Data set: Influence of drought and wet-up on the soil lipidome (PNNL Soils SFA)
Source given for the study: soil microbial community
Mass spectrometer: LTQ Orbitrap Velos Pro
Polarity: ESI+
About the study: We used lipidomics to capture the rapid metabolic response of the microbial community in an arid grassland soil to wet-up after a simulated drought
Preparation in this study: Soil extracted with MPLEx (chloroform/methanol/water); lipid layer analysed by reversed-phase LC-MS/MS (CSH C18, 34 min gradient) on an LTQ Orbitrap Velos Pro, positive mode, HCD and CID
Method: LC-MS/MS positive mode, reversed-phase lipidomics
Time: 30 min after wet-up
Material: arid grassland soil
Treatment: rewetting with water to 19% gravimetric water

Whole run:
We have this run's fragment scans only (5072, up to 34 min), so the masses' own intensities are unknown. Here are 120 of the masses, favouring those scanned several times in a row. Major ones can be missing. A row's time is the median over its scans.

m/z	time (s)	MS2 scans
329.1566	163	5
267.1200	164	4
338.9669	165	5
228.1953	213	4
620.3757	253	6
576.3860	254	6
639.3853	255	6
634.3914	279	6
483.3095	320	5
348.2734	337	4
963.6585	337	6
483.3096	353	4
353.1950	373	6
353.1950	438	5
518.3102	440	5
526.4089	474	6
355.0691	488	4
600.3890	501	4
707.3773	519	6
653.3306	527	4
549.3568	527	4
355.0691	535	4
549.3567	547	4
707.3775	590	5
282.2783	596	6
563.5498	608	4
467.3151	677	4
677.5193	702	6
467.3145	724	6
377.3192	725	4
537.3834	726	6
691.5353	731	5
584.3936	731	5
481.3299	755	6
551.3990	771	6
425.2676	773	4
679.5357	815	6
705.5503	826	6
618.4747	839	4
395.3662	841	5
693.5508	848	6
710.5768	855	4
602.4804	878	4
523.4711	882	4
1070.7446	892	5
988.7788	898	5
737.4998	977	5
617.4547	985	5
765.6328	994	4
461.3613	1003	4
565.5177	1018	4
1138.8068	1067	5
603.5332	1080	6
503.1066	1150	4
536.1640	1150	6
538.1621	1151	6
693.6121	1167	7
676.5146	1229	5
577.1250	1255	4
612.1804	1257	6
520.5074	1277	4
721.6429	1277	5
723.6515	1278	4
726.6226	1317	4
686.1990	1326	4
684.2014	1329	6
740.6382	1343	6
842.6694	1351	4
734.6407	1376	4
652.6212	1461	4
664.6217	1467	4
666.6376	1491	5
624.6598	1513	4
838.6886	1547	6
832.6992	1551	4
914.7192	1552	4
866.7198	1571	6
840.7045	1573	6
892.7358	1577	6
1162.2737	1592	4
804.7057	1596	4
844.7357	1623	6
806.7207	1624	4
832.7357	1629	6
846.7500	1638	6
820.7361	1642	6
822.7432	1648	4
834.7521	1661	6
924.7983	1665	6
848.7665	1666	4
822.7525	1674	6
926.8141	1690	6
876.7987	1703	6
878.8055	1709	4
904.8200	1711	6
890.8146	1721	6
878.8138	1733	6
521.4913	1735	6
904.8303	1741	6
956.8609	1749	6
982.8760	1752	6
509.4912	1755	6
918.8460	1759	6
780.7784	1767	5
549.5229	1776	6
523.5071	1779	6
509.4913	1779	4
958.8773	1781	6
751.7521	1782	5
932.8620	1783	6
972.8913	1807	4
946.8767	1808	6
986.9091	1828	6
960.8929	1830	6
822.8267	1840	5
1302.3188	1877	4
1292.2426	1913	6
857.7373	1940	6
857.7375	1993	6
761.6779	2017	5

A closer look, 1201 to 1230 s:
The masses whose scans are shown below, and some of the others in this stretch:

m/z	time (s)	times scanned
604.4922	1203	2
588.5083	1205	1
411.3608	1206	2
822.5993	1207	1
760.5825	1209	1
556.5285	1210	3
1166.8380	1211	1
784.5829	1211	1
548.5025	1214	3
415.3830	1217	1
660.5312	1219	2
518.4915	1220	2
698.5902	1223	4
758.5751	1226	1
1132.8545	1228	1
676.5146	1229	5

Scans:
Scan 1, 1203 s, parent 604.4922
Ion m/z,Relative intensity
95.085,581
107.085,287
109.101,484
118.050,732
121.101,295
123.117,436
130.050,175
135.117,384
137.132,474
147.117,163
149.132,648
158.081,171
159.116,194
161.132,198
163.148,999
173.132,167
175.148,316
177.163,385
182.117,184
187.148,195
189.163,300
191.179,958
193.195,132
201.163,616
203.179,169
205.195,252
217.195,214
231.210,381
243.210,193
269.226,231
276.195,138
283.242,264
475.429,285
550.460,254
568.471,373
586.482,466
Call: Ion C37H66NO5+, likely [M+H]+ of C37H65NO5; structure open. (p = 0.97). Class: Prenol lipids.
Assigned peaks:
  95.085 = C7H11+
  107.085 = C8H11+
  109.101 = C8H13+
  118.050 = C4H8NO3+
  121.101 = C9H13+
  123.117 = C9H15+
  130.050 = C5H8NO3+
  135.117 = C10H15+
  137.132 = C10H17+
  147.117 = C11H15+
  149.132 = C11H17+
  158.081 = C7H12NO3+
  159.116 = C12H15+
  161.132 = C12H17+
  163.148 = C12H19+
  173.132 = C13H17+
  175.148 = C13H19+
  177.163 = C13H21+
  182.117 = C10H16NO2+
  187.148 = C14H19+
  189.163 = C14H21+
  191.179 = C14H23+
  193.195 = C14H25+
  201.163 = C15H21+
  203.179 = C15H23+
  205.195 = C15H25+
  217.195 = C16H25+
  231.210 = C17H27+
  243.210 = C18H27+
  269.226 = C20H29+
  276.195 = C17H26NO2+
  283.242 = C21H31+
  475.429 = C35H55+
  550.460 = C37H60NO2+ (3 H2O lost)
  568.471 = C37H62NO3+ (2 H2O lost)
  586.482 = C37H64NO4+ (H2O lost)

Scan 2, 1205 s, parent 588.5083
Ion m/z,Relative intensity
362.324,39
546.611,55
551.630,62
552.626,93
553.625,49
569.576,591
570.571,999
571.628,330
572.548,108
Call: Reads as inorganic or metal-containing ion. This scan alone may not settle the call. (p = 0.78)

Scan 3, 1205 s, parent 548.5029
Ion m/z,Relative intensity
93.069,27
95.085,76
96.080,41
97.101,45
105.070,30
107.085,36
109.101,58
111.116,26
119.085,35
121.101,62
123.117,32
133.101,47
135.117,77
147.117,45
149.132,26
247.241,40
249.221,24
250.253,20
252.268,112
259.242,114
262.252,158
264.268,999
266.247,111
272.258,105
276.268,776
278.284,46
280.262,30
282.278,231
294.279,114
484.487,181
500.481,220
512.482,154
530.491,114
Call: [M+H]+ of Cer 35:3;O2, C35H65NO3 (rule-based lipid annotation).
Assigned peaks:
  95.085 = C7H11+
  96.080 = C6H10N+
  97.101 = C7H13+
  109.101 = C8H13+
  121.101 = C9H13+
  133.101 = C10H13+
  135.117 = C10H15+
  147.117 = C11H15+
  252.268 = C17H34N+
  259.242 = C19H31+
  262.252 = C18H32N+
  264.268 = C18H34N+
  266.247 = C17H32NO+
  272.258 = C16H34NO2+
  276.268 = C19H34N+
  278.284 = C19H36N+
  282.278 = C18H36NO+
  294.279 = C19H36NO+
  484.487 = C34H62N+ (CH2O2 + H2O lost)
  500.481 = C34H62NO+ (CH4O2 lost)
  512.482 = C35H62NO+ (2 H2O lost)
  530.491 = C35H64NO2+ (H2O lost)

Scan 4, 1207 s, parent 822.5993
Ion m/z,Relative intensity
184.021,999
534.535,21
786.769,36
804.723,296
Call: Best ion formula, uncertain: C47H85NO8P+.

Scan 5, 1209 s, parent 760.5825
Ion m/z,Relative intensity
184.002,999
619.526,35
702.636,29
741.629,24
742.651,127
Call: Composition C42H83NO8P+; not identified further.

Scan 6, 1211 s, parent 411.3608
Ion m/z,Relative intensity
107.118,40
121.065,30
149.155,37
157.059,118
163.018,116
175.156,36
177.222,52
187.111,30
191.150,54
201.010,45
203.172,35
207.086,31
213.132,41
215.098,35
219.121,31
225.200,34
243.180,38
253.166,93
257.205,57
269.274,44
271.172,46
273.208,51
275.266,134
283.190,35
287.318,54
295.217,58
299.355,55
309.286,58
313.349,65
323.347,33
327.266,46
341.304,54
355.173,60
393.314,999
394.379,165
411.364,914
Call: Best ion formula, uncertain: C29H47O+. This scan alone may not settle the call. Some main peaks are unassigned, so the spectrum may be mixed.

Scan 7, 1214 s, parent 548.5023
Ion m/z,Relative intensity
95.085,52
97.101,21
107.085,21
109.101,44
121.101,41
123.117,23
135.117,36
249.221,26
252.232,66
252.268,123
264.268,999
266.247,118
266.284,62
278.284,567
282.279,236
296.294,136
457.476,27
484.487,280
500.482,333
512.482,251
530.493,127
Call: Lipid: Cer 35:3;O2 (C35H65NO3, [M+H]+).
Assigned peaks:
  95.085 = C7H11+
  109.101 = C8H13+
  121.101 = C9H13+
  252.232 = C16H30NO+
  252.268 = C17H34N+
  264.268 = C18H34N+
  266.247 = C17H32NO+
  266.284 = C18H36N+
  278.284 = C19H36N+
  282.279 = C18H36NO+
  296.294 = C19H38NO+
  484.487 = C34H62N+ (CH2O2 + H2O lost)
  500.482 = C34H62NO+ (CH4O2 lost)
  512.482 = C35H62NO+ (2 H2O lost)
  530.493 = C35H64NO2+ (H2O lost)

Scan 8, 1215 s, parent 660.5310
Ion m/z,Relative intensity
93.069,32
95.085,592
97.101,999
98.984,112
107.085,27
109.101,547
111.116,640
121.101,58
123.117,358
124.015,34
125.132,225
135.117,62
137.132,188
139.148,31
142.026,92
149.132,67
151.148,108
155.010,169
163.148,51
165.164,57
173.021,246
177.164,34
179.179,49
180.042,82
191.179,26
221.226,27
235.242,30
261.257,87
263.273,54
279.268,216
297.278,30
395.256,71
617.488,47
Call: Best ion formula, uncertain: C37H75NO6P+. (p = 0.87). Class: Glycerophospholipids.
Assigned peaks:
  95.085 = C7H11+
  97.101 = C7H13+
  98.984 = H4O4P+
  109.101 = C8H13+
  111.116 = C8H15+
  121.101 = C9H13+
  123.117 = C9H15+
  125.132 = C9H17+
  135.117 = C10H15+
  137.132 = C10H17+
  142.026 = C2H9NO4P+
  149.132 = C11H17+
  151.148 = C11H19+
  155.010 = C3H8O5P+
  163.148 = C12H19+
  165.164 = C12H21+
  173.021 = C3H10O6P+
  179.179 = C13H23+
  180.042 = C5H11NO4P+
  261.257 = C19H33+
  263.273 = C19H35+
  279.268 = C19H35O+
  395.256 = C19H40O6P+
  617.488 = C35H70O6P+ (C2H5N lost)

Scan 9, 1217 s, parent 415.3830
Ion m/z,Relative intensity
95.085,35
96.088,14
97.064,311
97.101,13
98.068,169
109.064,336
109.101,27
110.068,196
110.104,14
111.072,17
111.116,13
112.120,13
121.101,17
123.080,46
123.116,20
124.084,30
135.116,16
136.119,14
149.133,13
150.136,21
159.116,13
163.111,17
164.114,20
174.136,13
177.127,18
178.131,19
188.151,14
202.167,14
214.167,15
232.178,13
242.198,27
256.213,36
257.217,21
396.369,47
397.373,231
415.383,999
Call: Best ion formula, uncertain: C29H49O+. The selected precursor is its M+2 isotope peak. (p = 0.60)

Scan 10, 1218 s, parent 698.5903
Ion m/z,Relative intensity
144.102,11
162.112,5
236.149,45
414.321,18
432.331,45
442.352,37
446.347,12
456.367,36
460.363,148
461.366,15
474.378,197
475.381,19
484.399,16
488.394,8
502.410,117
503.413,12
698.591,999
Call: DGTS or DGTA betaine lipid; DGTS 31:0; C41H79NO7; [M+H]+.
Assigned peaks:
  144.102 = C7H14NO2+
  236.149 = C10H22NO5+
  414.321 = C23H44NO5+
  432.331 = C23H46NO6+
  442.352 = C25H48NO5+
  446.347 = C24H48NO6+
  456.367 = C26H50NO5+
  460.363 = C25H50NO6+
  474.378 = C26H52NO6+
  484.399 = C28H54NO5+
  488.394 = C27H54NO6+
  502.410 = C28H56NO6+ (C13H24O lost)
  698.591 = C41H80NO7+ precursor

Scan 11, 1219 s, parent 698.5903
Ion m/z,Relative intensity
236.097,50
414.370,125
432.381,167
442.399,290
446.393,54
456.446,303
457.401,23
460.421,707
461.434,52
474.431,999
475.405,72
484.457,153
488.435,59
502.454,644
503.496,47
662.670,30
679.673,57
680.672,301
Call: Composition C41H80NO7+; not identified further. This scan alone may not settle the call.

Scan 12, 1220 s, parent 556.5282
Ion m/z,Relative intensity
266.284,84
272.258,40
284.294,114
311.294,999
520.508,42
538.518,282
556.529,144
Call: Ion C34H70NO4+, likely [M+H]+ of C34H69NO4; structure open. (p = 0.74). Class: Sphingolipids.
Assigned peaks:
  266.284 = C18H36N+
  272.258 = C16H34NO2+
  284.294 = C18H38NO+
  311.294 = C20H39O2+
  520.508 = C34H66NO2+ (2 H2O lost)
  538.518 = C34H68NO3+ (H2O lost)
  556.529 = C34H70NO4+ precursor

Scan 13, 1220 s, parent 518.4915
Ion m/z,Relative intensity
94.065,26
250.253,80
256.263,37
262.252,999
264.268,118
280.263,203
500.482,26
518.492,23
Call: Ion C34H64NO2+, likely [M+H-H2O]+ of C34H65NO3; structure open. (p = 0.97).
Assigned peaks:
  250.253 = C17H32N+
  262.252 = C18H32N+
  264.268 = C18H34N+
  280.263 = C18H34NO+
  518.492 = C34H64NO2+ precursor

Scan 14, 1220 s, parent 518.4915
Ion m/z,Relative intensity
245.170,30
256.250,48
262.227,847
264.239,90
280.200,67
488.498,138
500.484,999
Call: Composition C34H64NO2+; not identified further. This scan alone may not settle the call.

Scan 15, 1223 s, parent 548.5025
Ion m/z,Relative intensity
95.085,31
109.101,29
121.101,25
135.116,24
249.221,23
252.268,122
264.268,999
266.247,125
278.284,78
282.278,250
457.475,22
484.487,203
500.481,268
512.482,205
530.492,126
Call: ceramide; Cer 18:1;O2/17:2; C35H65NO3; [M+H]+.
Assigned peaks:
  252.268 = C17H34N+
  264.268 = C18H34N+
  266.247 = C17H32NO+
  278.284 = C19H36N+
  282.278 = C18H36NO+
  484.487 = C34H62N+ (CH2O2 + H2O lost)
  500.481 = C34H62NO+ (CH4O2 lost)
  512.482 = C35H62NO+ (2 H2O lost)
  530.492 = C35H64NO2+ (H2O lost)

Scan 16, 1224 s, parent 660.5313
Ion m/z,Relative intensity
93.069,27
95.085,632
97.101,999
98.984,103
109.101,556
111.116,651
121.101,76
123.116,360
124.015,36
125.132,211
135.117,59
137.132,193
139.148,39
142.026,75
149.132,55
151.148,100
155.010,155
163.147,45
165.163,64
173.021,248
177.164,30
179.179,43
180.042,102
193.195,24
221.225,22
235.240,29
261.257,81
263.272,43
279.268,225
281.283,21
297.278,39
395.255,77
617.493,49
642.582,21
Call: Tentatively the lipid PE O-32:2 (C37H74NO6P, [M+H]+). (p = 0.59).
Assigned peaks:
  95.085 = C7H11+
  97.101 = C7H13+
  98.984 = H4O4P+
  109.101 = C8H13+
  111.116 = C8H15+
  121.101 = C9H13+
  123.116 = C9H15+
  125.132 = C9H17+
  135.117 = C10H15+
  137.132 = C10H17+
  142.026 = C2H9NO4P+
  149.132 = C11H17+
  151.148 = C11H19+
  155.010 = C3H8O5P+
  163.147 = C12H19+
  165.163 = C12H21+
  173.021 = C3H10O6P+
  179.179 = C13H23+
  180.042 = C5H11NO4P+
  261.257 = C19H33+
  263.272 = C19H35+
  279.268 = C19H35O+
  395.255 = C19H40O6P+

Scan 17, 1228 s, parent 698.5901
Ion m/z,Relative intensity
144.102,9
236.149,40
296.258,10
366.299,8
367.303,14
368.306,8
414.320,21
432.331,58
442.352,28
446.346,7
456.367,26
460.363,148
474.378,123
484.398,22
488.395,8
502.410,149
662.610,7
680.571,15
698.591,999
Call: [M+H]+ of DGTS 31:0, C41H79NO7 (rule-based lipid annotation).
Assigned peaks:
  144.102 = C7H14NO2+
  236.149 = C10H22NO5+
  296.258 = C18H34NO2+
  366.299 = C22H40NO3+
  414.320 = C23H44NO5+
  432.331 = C23H46NO6+
  442.352 = C25H48NO5+
  446.346 = C24H48NO6+
  456.367 = C26H50NO5+
  460.363 = C25H50NO6+
  474.378 = C26H52NO6+
  484.398 = C28H54NO5+
  488.395 = C27H54NO6+
  502.410 = C28H56NO6+ (C13H24O lost)
  698.591 = C41H80NO7+ precursor

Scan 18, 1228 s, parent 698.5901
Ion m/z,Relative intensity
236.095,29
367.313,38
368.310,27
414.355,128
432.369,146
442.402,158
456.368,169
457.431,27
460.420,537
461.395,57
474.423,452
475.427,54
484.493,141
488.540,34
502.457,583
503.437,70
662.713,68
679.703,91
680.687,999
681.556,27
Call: Composition C41H80NO7+; not identified further. This scan alone may not settle the call.

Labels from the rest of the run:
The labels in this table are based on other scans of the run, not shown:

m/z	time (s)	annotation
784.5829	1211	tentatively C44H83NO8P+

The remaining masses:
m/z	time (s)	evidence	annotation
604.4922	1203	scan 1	probably C37H65NO5 [M+H]+
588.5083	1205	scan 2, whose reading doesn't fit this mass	unassigned
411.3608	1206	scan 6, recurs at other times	tentatively C29H47O+ (the spectrum may be mixed) (perhaps background, or a peak's tail)
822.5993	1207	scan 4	tentatively C47H85NO8P+
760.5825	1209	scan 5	probably C42H83NO8P+
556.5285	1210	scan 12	probably C34H69NO4 [M+H]+
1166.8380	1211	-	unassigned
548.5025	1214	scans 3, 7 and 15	Cer 35:3;O2, C35H65NO3 [M+H]+
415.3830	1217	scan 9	perhaps an isotope peak of C29H49O+
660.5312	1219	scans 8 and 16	tentatively PE O-32:2, C37H74NO6P [M+H]+
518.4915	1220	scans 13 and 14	probably C34H65NO3 [M+H-H2O]+
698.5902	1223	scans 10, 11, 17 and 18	DGTS 31:0, C41H79NO7 [M+H]+
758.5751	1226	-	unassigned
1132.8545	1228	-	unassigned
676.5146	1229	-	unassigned